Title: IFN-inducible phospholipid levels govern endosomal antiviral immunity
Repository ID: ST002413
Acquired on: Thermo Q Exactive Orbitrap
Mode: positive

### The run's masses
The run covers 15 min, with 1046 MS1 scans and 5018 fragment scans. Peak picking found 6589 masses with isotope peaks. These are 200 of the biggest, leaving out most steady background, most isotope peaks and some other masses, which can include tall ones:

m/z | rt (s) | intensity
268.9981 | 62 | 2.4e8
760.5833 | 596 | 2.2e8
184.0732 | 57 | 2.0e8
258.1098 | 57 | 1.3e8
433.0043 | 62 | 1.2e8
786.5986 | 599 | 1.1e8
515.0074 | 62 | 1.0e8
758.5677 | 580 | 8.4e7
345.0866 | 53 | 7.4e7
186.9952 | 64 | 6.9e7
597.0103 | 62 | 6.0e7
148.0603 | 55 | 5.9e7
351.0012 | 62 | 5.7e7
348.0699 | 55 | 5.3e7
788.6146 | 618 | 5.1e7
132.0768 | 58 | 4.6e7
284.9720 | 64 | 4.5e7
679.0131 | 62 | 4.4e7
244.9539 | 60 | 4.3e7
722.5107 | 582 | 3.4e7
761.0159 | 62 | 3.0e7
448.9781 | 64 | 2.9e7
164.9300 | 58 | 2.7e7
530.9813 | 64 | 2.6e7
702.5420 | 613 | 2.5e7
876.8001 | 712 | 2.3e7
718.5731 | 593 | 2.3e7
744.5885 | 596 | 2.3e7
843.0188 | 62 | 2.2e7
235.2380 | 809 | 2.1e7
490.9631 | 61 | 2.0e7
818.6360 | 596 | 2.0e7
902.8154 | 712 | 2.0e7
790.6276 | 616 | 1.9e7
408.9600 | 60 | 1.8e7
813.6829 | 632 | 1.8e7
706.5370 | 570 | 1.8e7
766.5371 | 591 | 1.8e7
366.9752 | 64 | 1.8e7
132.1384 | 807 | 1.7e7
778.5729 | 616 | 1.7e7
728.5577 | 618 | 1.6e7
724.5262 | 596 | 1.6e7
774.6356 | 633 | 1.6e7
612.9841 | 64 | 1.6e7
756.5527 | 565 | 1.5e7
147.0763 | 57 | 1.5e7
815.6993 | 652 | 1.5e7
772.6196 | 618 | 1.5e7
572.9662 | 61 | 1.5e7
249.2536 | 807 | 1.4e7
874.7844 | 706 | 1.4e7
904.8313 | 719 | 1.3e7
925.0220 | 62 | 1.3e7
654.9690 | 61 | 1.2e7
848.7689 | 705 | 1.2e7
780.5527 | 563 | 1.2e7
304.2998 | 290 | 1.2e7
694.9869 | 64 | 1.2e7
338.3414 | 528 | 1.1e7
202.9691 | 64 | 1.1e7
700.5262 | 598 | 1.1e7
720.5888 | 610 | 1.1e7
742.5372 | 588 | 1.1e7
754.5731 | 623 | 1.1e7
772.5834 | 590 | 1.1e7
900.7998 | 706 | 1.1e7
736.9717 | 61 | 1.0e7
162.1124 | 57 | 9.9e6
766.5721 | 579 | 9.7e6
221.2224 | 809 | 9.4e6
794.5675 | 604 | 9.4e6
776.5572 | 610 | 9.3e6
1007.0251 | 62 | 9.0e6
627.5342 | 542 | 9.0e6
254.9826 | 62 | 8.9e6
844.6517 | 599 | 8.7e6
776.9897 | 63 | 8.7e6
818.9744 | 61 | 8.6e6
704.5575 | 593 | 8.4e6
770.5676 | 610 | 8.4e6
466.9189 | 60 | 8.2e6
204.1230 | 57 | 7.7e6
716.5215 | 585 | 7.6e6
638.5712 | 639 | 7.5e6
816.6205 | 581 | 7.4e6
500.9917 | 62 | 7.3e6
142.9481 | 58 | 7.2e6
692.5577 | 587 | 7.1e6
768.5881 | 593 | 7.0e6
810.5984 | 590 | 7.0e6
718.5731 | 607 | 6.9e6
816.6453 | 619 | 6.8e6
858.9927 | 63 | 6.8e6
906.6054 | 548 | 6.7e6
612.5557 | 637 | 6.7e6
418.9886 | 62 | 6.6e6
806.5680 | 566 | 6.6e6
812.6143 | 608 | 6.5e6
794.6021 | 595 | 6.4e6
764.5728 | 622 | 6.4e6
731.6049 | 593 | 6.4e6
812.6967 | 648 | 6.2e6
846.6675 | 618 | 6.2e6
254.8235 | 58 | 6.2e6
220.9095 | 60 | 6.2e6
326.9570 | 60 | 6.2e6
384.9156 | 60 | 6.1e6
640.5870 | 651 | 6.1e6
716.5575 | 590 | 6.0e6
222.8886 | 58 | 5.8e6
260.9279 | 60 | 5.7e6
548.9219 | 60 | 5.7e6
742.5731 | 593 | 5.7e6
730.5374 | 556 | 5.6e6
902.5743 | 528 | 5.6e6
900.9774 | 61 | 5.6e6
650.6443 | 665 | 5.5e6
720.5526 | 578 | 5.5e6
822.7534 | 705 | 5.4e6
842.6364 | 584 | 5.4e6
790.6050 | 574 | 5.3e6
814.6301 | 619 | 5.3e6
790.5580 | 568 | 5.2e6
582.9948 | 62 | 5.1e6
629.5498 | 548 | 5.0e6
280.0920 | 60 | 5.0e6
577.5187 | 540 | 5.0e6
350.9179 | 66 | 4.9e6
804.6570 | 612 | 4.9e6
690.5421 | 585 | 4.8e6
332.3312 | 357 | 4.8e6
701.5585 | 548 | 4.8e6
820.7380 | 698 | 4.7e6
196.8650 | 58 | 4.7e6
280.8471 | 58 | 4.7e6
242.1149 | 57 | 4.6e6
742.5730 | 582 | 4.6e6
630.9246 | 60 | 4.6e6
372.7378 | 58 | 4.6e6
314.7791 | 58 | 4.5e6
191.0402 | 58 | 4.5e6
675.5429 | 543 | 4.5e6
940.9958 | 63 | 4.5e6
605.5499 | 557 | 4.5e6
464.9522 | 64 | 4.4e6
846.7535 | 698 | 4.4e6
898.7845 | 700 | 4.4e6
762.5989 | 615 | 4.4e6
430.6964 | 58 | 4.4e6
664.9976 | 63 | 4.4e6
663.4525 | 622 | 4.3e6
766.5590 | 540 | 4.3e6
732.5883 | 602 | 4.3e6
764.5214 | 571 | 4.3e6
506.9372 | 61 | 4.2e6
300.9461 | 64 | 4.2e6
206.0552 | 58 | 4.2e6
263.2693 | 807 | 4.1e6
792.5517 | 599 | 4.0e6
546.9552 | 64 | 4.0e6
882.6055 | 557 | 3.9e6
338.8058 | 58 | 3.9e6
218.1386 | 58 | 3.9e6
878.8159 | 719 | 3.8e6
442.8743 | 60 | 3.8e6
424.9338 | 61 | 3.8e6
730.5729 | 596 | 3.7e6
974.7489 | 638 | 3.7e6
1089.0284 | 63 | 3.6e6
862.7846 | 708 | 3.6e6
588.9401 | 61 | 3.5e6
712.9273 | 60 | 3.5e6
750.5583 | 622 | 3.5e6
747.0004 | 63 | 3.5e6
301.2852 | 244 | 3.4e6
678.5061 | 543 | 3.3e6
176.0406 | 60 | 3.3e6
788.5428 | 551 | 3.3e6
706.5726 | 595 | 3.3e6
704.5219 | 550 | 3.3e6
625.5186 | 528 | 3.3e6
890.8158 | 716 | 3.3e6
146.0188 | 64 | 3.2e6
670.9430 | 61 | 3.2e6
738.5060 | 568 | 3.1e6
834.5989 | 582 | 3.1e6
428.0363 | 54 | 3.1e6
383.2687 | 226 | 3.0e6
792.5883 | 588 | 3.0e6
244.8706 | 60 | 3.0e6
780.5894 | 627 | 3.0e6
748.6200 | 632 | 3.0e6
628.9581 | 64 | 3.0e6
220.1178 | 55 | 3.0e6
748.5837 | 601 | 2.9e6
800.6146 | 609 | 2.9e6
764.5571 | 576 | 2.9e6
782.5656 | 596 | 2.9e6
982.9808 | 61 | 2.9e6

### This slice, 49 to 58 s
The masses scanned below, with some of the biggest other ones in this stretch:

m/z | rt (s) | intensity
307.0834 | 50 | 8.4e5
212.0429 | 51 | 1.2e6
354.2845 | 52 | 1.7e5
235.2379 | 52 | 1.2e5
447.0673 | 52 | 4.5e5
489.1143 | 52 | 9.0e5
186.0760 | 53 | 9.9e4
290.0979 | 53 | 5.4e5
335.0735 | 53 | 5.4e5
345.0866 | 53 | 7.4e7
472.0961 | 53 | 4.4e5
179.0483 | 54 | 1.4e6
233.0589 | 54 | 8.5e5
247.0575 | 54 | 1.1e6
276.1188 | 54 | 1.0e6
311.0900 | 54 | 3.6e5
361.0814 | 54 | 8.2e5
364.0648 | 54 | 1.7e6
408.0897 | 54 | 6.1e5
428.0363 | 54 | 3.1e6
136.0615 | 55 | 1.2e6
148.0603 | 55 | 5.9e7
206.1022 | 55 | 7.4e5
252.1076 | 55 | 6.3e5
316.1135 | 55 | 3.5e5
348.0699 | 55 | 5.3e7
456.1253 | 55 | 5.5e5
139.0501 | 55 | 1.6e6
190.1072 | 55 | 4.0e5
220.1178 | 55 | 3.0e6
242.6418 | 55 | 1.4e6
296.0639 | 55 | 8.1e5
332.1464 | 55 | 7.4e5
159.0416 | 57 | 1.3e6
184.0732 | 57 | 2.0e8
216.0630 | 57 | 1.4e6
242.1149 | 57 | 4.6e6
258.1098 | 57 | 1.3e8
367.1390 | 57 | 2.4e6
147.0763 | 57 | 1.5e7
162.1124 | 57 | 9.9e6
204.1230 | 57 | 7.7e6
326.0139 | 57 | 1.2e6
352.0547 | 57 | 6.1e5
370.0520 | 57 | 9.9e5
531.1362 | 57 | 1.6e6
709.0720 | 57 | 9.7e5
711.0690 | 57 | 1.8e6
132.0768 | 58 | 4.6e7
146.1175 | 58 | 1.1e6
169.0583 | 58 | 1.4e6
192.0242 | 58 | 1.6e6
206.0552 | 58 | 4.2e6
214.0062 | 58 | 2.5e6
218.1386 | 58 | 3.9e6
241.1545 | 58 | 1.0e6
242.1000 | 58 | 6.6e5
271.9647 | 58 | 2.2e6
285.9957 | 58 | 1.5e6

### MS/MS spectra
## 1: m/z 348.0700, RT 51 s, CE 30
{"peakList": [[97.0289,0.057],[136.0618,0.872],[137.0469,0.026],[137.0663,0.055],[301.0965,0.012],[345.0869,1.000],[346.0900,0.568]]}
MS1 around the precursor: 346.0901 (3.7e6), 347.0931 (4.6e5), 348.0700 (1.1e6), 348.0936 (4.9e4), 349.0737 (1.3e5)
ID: Tentative composition C10H15N5O7P+. The call may need more than this one scan. Much of the strong signal is not assigned to this ion.

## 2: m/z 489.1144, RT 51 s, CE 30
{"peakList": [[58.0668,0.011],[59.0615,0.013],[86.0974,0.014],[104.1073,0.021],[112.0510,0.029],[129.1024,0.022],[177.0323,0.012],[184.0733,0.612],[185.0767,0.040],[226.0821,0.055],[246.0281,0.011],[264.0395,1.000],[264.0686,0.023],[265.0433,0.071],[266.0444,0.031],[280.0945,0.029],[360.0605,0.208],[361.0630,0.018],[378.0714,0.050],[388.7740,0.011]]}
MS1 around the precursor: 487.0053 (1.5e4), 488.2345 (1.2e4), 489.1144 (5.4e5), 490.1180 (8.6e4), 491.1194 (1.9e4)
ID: Putatively Citicoline (C14H26N4O11P2, [M+H]+): C[N+](C)(C)CCOP(=O)([O-])OP(=O)(O)OCC1OC(n2ccc(N)nc2=O)C(O)C1O. (Nucleosides, nucleotides, and analogues > Pyrimidine nucleotides).
Peak assignments: 86.0974 = C5H12N+; 104.1073 = C5H14NO+ choline; 112.0510 = C4H6N3O+ (piece *n1ccc(N)nc1=O); 246.0281 = C7H9N3O5P+; 360.0605 = C12H15N3O8P+

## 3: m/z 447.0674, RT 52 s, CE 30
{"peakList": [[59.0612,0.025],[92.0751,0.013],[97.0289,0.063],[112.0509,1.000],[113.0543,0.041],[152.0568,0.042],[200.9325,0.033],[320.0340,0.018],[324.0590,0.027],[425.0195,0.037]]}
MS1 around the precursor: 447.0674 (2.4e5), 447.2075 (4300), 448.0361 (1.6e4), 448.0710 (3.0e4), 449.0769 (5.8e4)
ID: Likely Cdp-ethanolamine, NCCOP(=O)(O)OP(=O)(O)OCC1OC(n2ccc(N)nc2=O)C(O)C1O or a close isomer (C11H20N4O11P2, [M+H]+). Estimated probability 0.81. Likely class: Pyrimidine nucleotides.
Structure candidates for C11H20N4O11P2 [M+H]+, most likely first: 24% Cdp-ethanolamine, NCCOP(=O)(O)OP(=O)(O)OCC1OC(n2ccc(N)nc2=O)C(O)C1O; 76% something else
Peak assignments: 97.0289 = C5H5O2+; 112.0509 = C4H6N3O+; 152.0568 = C4H10NO5+

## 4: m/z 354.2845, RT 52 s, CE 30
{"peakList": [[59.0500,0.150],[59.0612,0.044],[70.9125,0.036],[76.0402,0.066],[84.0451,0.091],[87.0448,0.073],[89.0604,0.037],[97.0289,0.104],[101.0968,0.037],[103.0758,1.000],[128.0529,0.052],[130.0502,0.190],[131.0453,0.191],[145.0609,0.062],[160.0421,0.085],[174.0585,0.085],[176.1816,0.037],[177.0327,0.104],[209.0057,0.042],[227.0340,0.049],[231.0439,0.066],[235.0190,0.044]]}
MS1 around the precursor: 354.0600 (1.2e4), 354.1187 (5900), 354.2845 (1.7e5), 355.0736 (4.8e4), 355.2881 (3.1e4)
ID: C17H40NO6+; most likely C17H36O6 as [M+NH4]+. No structure assigned. A better scan would help confirm this. Estimated probability 0.88.
Structure candidates for C17H36O6 [M+NH4]+, most likely first: 38% CCCCOCCOCCOCOCCOCCOCCCC; 62% something else
Peak assignments: 59.0500 = C3H7O+; 87.0448 = C4H7O2+; 97.0289 = C5H5O2+; 103.0758 = C5H11O2+

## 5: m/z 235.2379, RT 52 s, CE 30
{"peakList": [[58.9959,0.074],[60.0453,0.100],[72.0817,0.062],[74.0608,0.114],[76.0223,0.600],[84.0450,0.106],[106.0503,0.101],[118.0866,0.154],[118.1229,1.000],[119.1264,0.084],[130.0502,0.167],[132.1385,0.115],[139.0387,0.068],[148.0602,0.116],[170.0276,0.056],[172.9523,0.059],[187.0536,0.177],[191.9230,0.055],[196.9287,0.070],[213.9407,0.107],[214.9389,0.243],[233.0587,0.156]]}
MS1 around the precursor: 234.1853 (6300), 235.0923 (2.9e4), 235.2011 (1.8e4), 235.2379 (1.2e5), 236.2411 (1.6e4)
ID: Possibly a dimer of the ion at 118.1229. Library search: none. Formula: undetermined. Small ions: 132.1385 C7H18NO+, 118.1229 C6H16NO+.

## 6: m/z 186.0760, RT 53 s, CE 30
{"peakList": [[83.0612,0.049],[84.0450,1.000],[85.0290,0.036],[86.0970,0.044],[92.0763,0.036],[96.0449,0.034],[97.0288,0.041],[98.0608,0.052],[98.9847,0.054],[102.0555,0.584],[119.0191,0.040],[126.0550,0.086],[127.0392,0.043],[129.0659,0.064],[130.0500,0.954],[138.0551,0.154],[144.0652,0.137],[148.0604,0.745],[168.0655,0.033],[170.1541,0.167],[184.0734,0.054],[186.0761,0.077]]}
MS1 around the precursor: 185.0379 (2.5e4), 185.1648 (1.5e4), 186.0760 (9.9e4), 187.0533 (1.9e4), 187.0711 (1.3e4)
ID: The ion is C8H12NO4+. Estimated probability 0.99. Likely class: Carboxylic acids and derivatives.
Peak assignments: 84.0450 = C4H6NO+; 86.0970 = C5H12N+ (loss of C3O4); 97.0288 = C5H5O2+ (loss of C3H7NO2); 98.0608 = C5H8NO+ (loss of C3H4O3); 102.0555 = C4H8NO2+ (loss of C4H4O2); 126.0550 = C6H8NO2+ (loss of C2H4O2); 127.0392 = C6H7O3+ (loss of C2H5NO); 130.0500 = C5H8NO3+ (loss of C3H4O); 138.0551 = C7H8NO2+ (loss of CH4O2); 144.0652 = C6H10NO3+ (loss of C2H2O); 148.0604 = C5H10NO4+ (loss of C3H2); 186.0761 = C8H12NO4+ (precursor)

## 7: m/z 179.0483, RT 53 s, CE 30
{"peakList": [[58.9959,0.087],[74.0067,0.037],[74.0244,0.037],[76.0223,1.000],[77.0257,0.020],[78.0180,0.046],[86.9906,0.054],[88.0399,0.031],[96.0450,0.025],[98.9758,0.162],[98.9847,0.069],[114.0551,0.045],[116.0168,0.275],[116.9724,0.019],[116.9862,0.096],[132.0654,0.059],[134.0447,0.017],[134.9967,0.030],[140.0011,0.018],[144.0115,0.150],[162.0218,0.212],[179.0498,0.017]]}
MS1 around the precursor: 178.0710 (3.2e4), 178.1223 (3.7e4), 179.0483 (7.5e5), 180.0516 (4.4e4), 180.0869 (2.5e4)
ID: Level 3: C5H10N2O3S | [M+H]+ | Cys-gly or isomer | NC(CS)C(=O)NCC(=O)O.
Peak assignments: 58.9959 = C2H3S+; 76.0223 = C2H6NS+; 86.9906 = C3H3OS+ (loss of C2H8N2O2); 116.0168 = C4H6NOS+ (loss of CH5NO2); 144.0115 = C5H6NO2S+ (loss of H2O + NH3); 162.0218 = C5H8NO3S+ (loss of NH3); 179.0498 = C5H11N2O3S+ (precursor)

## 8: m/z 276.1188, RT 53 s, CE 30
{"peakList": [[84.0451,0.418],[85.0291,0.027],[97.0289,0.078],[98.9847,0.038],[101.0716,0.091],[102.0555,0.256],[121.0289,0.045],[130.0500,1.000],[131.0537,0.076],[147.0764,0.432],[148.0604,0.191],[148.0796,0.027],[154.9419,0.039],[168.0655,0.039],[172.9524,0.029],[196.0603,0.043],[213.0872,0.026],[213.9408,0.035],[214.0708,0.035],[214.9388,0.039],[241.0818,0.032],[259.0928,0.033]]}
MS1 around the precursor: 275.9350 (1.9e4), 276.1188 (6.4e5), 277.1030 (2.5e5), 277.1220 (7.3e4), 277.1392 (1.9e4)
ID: The ion is C10H18N3O6+. Estimated probability 1.00. Likely class: Carboxylic acids and derivatives.
Peak assignments: 84.0451 = C4H6NO+; 97.0289 = C5H5O2+; 101.0716 = C4H9N2O+; 102.0555 = C4H8NO2+; 121.0289 = C7H5O2+; 130.0500 = C5H8NO3+; 147.0764 = C5H11N2O3+; 148.0604 = C5H10NO4+; 196.0603 = C9H10NO4+

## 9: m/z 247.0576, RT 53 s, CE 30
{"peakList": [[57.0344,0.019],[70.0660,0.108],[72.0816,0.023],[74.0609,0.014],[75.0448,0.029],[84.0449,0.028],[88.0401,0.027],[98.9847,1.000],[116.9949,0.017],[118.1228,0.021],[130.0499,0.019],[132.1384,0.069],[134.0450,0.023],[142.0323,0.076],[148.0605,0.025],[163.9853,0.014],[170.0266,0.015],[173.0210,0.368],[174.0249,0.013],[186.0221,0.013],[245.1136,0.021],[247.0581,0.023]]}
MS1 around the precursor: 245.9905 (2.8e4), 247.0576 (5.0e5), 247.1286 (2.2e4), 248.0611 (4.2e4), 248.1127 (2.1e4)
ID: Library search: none. Formula: undetermined.

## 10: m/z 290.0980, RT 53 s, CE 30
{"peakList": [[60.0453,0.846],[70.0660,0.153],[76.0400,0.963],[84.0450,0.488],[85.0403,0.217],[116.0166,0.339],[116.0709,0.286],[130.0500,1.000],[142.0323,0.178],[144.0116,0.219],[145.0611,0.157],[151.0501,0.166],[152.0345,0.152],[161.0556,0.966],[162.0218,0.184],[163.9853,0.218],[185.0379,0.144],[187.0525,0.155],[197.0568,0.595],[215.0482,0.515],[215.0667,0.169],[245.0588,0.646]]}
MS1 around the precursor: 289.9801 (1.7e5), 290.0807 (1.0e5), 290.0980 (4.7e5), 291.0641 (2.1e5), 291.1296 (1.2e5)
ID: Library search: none. Tentative formulas, best first: C10H16N3O7+, score 0.79. Top candidate: [M+H]+ of C10H15N3O7. Under C10H16N3O7+: assigned ions: 215.0667 C8H11N2O5+, 197.0568 C8H9N2O4+, 161.0556 C5H9N2O4+, 152.0345 C7H6NO3+, 151.0501 C7H7N2O2+, 145.0611 C5H9N2O3+, 130.0500 C5H8NO3+, 116.0709 C5H10NO2+, 85.0403 C3H5N2O+, 84.0450 C4H6NO+, 76.0400 C2H6NO2+, 70.0660 C4H8N+, 60.0453 C2H6NO+. Precursor loses C2H5NO2 to 215.0667, C5H7NO3 to 161.0556.

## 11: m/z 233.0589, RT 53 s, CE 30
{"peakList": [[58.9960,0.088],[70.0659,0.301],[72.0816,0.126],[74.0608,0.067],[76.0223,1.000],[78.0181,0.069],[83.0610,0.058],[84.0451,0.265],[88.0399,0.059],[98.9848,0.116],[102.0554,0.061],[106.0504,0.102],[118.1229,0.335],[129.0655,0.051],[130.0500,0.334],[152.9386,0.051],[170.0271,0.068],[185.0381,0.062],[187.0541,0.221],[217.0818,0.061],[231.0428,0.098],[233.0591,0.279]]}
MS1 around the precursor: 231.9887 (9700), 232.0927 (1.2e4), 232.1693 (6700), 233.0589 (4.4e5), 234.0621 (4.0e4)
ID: The ion is C8H13N2O4S+. Estimated probability 1.00. Likely class: Carboxylic acids and derivatives.
Peak assignments: 58.9960 = C2H3S+; 70.0659 = C4H8N+; 72.0816 = C4H10N+; 74.0608 = C3H8NO+; 76.0223 = C2H6NS+; 78.0181 = CH4NO3+; 83.0610 = C4H7N2+; 84.0451 = C4H6NO+; 88.0399 = C3H6NO2+; 102.0554 = C4H8NO2+; 106.0504 = C3H8NO3+; 129.0655 = C5H9N2O2+; 130.0500 = C5H8NO3+; 170.0271 = C7H8NO2S+ (loss of CH5NO2); 185.0381 = C7H9N2O2S+ (loss of CH4O2); 187.0541 = C7H11N2O2S+ (loss of CH2O2); 233.0591 = C8H13N2O4S+ (precursor)

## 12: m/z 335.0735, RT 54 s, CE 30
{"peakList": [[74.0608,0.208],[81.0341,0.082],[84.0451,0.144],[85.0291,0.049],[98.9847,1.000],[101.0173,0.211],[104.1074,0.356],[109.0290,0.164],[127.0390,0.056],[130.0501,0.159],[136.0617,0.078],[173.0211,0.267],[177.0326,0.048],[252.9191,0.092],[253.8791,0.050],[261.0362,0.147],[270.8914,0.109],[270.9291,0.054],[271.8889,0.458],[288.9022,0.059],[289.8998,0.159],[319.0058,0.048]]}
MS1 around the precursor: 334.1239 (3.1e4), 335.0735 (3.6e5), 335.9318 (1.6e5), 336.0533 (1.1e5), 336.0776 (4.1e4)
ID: C9H20O11P+; most likely C9H19O11P as [M+H]+. No structure assigned. Much of the strong signal is not assigned to this ion.

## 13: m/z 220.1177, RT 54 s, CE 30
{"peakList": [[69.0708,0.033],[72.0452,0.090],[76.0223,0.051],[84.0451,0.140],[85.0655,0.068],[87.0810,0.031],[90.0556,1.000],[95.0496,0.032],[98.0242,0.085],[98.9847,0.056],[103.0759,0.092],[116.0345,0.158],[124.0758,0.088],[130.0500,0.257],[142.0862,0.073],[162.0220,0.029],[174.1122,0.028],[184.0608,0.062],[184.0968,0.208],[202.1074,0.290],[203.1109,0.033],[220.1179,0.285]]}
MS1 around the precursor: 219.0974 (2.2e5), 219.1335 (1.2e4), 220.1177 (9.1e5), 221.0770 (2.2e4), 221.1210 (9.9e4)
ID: [M+H]+, C9H17NO5, CC(C)(CO)C(O)C(=O)NCCC(=O)O, pantothenic acid [level 2].
Peak assignments: 69.0708 = C5H9+; 72.0452 = C3H6NO+; 85.0655 = C5H9O+; 87.0810 = C5H11O+; 90.0556 = C3H8NO2+; 95.0496 = C6H7O+; 98.0242 = C4H4NO2+; 103.0759 = C5H11O2+ (piece *C(O)C(C)(C)CO); 116.0345 = C4H6NO3+ (piece *C(=O)NCCC(=O)O); 124.0758 = C7H10NO+; 142.0862 = C7H12NO2+ (loss of C2H6O3); 174.1122 = C8H16NO3+ (loss of CH2O2); 184.0968 = C9H14NO3+ (loss of 2 H2O); 202.1074 = C9H16NO4+ (loss of H2O); 220.1179 = C9H18NO5+ (precursor)

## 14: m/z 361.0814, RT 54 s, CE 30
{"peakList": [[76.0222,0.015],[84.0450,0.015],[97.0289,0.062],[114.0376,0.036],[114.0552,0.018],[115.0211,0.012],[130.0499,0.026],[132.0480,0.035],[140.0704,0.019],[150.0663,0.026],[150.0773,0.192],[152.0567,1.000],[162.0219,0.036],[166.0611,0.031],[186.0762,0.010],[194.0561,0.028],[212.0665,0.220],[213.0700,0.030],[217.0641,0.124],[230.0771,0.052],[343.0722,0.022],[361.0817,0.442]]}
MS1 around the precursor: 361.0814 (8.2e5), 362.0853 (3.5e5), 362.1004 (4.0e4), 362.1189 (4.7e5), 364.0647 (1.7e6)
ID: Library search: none. Formula: undetermined. Small ions: 97.0289 C5H5O2+.

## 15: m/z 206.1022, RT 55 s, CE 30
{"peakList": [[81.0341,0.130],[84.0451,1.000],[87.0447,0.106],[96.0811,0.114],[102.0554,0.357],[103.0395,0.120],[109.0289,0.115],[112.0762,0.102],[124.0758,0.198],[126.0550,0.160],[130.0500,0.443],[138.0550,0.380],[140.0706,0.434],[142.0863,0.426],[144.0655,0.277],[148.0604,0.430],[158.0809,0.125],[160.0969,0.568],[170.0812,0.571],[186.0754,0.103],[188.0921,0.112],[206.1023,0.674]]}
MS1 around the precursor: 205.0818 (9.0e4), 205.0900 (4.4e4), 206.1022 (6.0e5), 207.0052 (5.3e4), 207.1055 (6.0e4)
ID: The ion is C8H16NO5+. Estimated probability 1.00. Likely class: Carboxylic acids and derivatives.
Peak assignments: 81.0341 = C5H5O+; 84.0451 = C4H6NO+; 87.0447 = C4H7O2+; 96.0811 = C6H10N+; 102.0554 = C4H8NO2+; 103.0395 = C4H7O3+; 109.0289 = C6H5O2+; 112.0762 = C6H10NO+ (loss of C2H6O4); 124.0758 = C7H10NO+; 126.0550 = C6H8NO2+; 130.0500 = C5H8NO3+ (loss of C3H8O2); 138.0550 = C7H8NO2+; 140.0706 = C7H10NO2+; 142.0863 = C7H12NO2+ (loss of CH2O2 + H2O); 144.0655 = C6H10NO3+ (loss of C2H6O2); 148.0604 = C5H10NO4+ (loss of C3H6O); 158.0809 = C7H12NO3+ (loss of CH4O2); 160.0969 = C7H14NO3+ (loss of CH2O2); 170.0812 = C8H12NO3+ (loss of 2 H2O); 188.0921 = C8H14NO4+ (loss of H2O); 206.1023 = C8H16NO5+ (precursor)

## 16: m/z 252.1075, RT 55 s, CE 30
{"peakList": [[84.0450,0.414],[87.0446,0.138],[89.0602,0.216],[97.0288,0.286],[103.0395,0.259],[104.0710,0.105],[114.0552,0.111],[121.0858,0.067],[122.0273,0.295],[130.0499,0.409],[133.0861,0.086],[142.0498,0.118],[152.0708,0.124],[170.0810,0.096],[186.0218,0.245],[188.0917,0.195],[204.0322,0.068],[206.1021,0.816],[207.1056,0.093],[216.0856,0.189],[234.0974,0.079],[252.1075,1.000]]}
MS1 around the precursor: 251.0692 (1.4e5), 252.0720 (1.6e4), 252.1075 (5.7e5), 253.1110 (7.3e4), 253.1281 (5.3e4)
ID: [M+H]+ of C9H17NO7; best candidate, uncertain: O=C(O)CCC(NCC(O)C(O)CO)C(=O)O. Estimated probability 0.54. Likely class: Carboxylic acids and derivatives.
Structure candidates for C9H17NO7 [M+H]+, most likely first: 54% O=C(O)CCC(NCC(O)C(O)CO)C(=O)O; 46% something else
Peak assignments: 84.0450 = C4H6NO+; 87.0446 = C4H7O2+; 89.0602 = C4H9O2+; 97.0288 = C5H5O2+; 103.0395 = C4H7O3+; 104.0710 = C4H10NO2+; 114.0552 = C5H8NO2+; 121.0858 = C5H13O3+; 130.0499 = C5H8NO3+; 133.0861 = C6H13O3+; 142.0498 = C6H8NO3+; 152.0708 = C8H10NO2+; 170.0810 = C8H12NO3+; 188.0917 = C8H14NO4+ (loss of CH2O2 + H2O); 206.1021 = C8H16NO5+ (loss of CH2O2); 234.0974 = C9H16NO6+ (loss of H2O); 252.1075 = C9H18NO7+ (precursor)

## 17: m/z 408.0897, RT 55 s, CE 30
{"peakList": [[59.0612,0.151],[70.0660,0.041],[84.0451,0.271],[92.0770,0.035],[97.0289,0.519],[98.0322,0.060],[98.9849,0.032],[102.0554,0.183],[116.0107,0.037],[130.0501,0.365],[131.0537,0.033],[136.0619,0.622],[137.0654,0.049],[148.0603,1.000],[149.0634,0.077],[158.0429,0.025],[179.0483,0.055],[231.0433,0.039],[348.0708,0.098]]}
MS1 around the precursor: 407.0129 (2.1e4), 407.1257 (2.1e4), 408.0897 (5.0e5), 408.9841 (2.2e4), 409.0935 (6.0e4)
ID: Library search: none. Formula: undetermined. Small ions: 130.0501 C5H8NO3+, 102.0554 C4H8NO2+, 97.0289 C5H5O2+, 84.0451 C4H6NO+, 59.0612 C2H7N2+. Commonly read as 84.0451 (glutamate or glutamine fragment), though other structures fit.

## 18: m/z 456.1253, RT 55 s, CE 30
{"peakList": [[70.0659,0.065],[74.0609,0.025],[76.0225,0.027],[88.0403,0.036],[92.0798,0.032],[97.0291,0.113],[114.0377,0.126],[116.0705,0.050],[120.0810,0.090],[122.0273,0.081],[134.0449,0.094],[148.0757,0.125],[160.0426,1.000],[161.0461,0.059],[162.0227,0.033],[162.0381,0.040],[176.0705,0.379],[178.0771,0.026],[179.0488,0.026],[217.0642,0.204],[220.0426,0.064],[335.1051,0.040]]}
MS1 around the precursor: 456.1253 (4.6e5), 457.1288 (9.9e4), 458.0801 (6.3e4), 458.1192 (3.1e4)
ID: [M+H]+ of C19H25N3O6S2; a weak lead is benzylpenicilloyl-cysteine, CC1(C)SC(C(NC(=O)Cc2ccccc2)C(=O)NC(CS)C(=O)O)NC1C(=O)O or something close to it. Estimated probability 0.59. Likely class: Carboxylic acids and derivatives.
Peak assignments: 70.0659 = C4H8N+; 97.0291 = C5H5O2+; 114.0377 = C5H8NS+; 116.0705 = C5H10NO2+; 120.0810 = C8H10N+; 122.0273 = C3H8NO2S+; 134.0449 = C4H8NO4+; 148.0757 = C9H10NO+; 160.0426 = C6H10NO2S+; 162.0381 = C9H8NS+; 176.0705 = C10H10NO2+; 220.0426 = C11H10NO2S+

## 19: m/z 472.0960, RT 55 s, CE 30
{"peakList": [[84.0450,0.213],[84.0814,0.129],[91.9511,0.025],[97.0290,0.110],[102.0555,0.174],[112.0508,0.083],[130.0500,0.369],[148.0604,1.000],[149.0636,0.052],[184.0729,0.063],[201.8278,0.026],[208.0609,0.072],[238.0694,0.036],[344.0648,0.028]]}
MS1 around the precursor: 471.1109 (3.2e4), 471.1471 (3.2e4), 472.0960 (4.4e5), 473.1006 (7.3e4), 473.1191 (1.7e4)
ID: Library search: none. Tentative formulas, best first: C25H18N3O5S+, score 0.10. Small ions: 130.0500 C5H8NO3+, 112.0508 C4H6N3O+, 102.0555 C4H8NO2+, 97.0290 C5H5O2+, 84.0814 C5H10N+, 84.0450 C4H6NO+. Commonly read as 84.0450 (glutamate or glutamine fragment), though other structures fit.

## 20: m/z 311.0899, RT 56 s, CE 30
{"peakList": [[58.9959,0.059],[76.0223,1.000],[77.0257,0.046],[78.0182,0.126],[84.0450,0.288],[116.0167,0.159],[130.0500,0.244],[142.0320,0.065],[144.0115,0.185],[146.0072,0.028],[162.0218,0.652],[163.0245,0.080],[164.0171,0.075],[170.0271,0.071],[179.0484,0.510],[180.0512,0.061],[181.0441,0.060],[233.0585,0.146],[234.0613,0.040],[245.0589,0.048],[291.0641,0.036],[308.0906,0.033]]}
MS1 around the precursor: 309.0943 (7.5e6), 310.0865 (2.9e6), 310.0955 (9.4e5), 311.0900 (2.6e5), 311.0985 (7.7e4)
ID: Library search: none. Tentative formulas, best first: C10H19N2O7S+, score 0.17. Precursor loses C5H8O4 to 179.0484. Small ions: 130.0500 C5H8NO3+, 84.0450 C4H6NO+. Commonly read as 84.0450 (glutamate or glutamine fragment), though other structures fit.

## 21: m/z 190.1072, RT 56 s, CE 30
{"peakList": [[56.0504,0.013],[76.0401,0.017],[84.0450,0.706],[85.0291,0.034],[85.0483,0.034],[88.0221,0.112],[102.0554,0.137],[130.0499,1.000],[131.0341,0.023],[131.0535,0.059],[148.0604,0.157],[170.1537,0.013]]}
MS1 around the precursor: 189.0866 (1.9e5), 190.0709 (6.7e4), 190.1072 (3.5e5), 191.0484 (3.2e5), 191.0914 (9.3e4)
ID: The ion is C8H16NO4+. Estimated probability 1.00. Likely class: Carboxylic acids and derivatives.
Peak assignments: 84.0450 = C4H6NO+; 102.0554 = C4H8NO2+ (loss of C4H8O2); 130.0499 = C5H8NO3+ (loss of C3H8O); 148.0604 = C5H10NO4+ (loss of C3H6)

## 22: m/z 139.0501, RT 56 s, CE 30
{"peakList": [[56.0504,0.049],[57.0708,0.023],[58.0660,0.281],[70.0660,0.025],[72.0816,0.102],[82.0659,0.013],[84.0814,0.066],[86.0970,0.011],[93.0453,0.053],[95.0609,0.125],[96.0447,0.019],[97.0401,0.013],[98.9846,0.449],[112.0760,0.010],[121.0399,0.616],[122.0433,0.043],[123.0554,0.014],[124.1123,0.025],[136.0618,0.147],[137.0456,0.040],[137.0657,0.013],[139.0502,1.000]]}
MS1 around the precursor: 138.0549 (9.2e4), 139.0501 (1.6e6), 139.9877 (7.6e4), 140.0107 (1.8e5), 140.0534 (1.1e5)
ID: [M+H]+ of C6H6N2O2; a weak lead is Urocanic acid, O=C(O)C=Cc1cnc[nH]1 or something close to it.

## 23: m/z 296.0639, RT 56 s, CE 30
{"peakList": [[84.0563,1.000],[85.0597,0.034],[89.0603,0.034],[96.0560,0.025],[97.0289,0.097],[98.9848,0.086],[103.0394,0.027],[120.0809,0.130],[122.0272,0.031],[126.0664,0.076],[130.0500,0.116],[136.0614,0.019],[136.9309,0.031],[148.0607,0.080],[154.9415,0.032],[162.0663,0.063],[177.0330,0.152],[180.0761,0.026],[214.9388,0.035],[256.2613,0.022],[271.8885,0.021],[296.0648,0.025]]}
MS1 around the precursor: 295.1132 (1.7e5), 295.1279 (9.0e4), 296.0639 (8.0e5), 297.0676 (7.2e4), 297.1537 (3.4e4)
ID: C8H15N3O7P+; most likely C8H14N3O7P as [M+H]+. No structure assigned. Estimated probability 0.77.
Structure candidates for C8H14N3O7P [M+H]+, most likely first: 26% 5-Aminoimidazole ribotide, Nc1c[nH]c[n+]1C1OC(COP(=O)([O-])O)C(O)C1O; 74% something else
Peak assignments: 84.0563 = C3H6N3+; 97.0289 = C5H5O2+; 98.9848 = H4O4P+; 120.0809 = C8H10N+; 126.0664 = C5H8N3O+; 130.0500 = C5H8NO3+; 148.0607 = C5H10NO4+; 162.0663 = C8H8N3O+; 296.0648 = C8H15N3O7P+ (precursor)

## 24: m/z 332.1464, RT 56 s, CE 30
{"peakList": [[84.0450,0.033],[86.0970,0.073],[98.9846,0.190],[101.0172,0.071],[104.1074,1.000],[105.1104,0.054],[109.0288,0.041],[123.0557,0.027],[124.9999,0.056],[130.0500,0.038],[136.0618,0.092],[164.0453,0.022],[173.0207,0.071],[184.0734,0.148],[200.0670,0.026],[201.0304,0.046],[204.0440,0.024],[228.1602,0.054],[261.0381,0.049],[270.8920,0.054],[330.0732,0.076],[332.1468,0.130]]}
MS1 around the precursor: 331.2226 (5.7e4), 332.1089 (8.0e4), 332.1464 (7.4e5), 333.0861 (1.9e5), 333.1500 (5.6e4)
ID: Tentative composition C11H27NO8P+. Estimated probability 0.62.
Structure candidates for C11H27NO8P [M]+, most likely first: 10% C[N+](C)(C)CCOP(=O)(O)OC(CO)COCC(O)CO; 7% C[N+](C)(C)CCOP(=O)(OCC(O)CO)OCC(O)CO; 83% something else
Peak assignments: 86.0970 = C5H12N+; 98.9846 = H4O4P+; 104.1074 = C5H14NO+; 109.0288 = C6H5O2+; 124.9999 = C2H6O4P+; 136.0618 = C4H10NO4+; 173.0207 = C3H10O6P+; 184.0734 = C5H15NO4P+; 332.1468 = C11H27NO8P+ (precursor)

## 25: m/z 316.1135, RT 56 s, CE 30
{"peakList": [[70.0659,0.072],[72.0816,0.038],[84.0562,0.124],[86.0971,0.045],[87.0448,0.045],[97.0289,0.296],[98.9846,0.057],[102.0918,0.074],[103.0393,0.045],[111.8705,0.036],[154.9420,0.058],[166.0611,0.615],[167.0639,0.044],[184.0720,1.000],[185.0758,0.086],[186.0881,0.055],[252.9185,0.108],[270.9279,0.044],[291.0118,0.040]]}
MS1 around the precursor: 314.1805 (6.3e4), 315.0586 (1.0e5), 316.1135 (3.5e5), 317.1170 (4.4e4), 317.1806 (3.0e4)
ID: Level 4: C12H17N3O7 | [M+H]+.
Peak assignments: 70.0659 = C4H8N+; 84.0562 = C3H6N3+; 86.0971 = C5H12N+; 87.0448 = C4H7O2+; 97.0289 = C5H5O2+; 102.0918 = C5H12NO+; 103.0393 = C4H7O3+; 166.0611 = C7H8N3O2+; 186.0881 = C7H12N3O3+

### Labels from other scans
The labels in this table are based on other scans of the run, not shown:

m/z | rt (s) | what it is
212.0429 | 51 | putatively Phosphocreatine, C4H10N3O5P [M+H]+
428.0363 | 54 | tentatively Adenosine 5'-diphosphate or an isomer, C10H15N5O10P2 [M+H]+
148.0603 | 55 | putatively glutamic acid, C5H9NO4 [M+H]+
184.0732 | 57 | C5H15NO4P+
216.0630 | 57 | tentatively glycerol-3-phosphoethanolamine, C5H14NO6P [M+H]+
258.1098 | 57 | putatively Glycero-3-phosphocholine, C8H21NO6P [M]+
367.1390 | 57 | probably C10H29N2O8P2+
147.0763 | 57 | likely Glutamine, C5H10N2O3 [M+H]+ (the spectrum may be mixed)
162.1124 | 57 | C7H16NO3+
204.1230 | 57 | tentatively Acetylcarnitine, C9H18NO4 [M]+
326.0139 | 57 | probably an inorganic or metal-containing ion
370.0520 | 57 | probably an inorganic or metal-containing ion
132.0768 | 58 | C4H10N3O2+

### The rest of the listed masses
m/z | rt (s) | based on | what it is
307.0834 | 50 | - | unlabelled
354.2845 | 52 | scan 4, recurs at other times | probably C17H36O6 [M+NH4]+ (perhaps background, or a peak's tail)
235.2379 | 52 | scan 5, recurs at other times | unlabelled (perhaps background, or a peak's tail)
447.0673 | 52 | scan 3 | likely Cdp-ethanolamine or an isomer, C11H20N4O11P2 [M+H]+
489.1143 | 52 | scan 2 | putatively Citicoline, C14H26N4O11P2 [M+H]+
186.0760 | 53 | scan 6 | C8H12NO4+
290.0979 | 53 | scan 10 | unlabelled
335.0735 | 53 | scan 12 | probably C9H19O11P [M+H]+ (the spectrum may be mixed)
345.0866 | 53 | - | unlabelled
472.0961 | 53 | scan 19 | unlabelled
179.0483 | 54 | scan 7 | tentatively Cys-gly or an isomer, C5H10N2O3S [M+H]+
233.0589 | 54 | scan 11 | C8H13N2O4S+
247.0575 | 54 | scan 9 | unlabelled
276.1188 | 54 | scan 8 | C10H18N3O6+
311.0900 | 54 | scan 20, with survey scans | probably an isotope peak of 308.0906
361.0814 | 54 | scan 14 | unlabelled
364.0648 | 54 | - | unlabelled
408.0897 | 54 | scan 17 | unlabelled
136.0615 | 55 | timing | probably an in-source fragment of the molecule that gives 348.0699 (tentatively C10H15N5O7P+)
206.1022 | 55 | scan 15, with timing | C8H16NO5+, probably an in-source fragment of the molecule that gives 252.1076 (tentatively O=C(O)CCC(NCC(O)C(O)CO)C(=O)O)
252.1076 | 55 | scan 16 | tentatively O=C(O)CCC(NCC(O)C(O)CO)C(=O)O, C9H17NO7 [M+H]+
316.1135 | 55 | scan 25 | probably C12H17N3O7 [M+H]+
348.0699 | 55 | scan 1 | tentatively C10H15N5O7P+ (the spectrum may be mixed)
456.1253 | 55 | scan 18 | tentatively benzylpenicilloyl-cysteine or an isomer, C19H25N3O6S2 [M+H]+
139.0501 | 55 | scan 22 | tentatively Urocanic acid or an isomer, C6H6N2O2 [M+H]+
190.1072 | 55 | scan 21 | C8H16NO4+
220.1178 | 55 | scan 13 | putatively pantothenic acid, C9H17NO5 [M+H]+
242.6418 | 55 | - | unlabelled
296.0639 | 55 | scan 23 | probably C8H14N3O7P [M+H]+
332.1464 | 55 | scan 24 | tentatively C11H27NO8P+
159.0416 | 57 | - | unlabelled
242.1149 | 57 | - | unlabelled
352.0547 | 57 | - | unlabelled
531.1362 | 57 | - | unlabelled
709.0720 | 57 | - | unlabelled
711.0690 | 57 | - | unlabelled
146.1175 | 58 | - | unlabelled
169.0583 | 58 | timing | probably [M+Na]+ of the molecule that gives 147.0763 (likely Glutamine)
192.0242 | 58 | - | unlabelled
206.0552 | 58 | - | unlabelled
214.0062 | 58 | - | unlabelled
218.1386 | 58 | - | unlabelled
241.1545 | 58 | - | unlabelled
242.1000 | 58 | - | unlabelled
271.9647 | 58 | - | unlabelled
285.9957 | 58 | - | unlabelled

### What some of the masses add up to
- At 55 s, 2 masses probably come from one molecule, tentatively O=C(O)CCC(NCC(O)C(O)CO)C(=O)O (C9H17NO7): 252.1076 [M+H]+ and 206.1022 fragment.
- At 57 s, 2 masses probably come from one molecule, likely Glutamine (C5H10N2O3): 147.0763 [M+H]+ and 169.0583 [M+Na]+.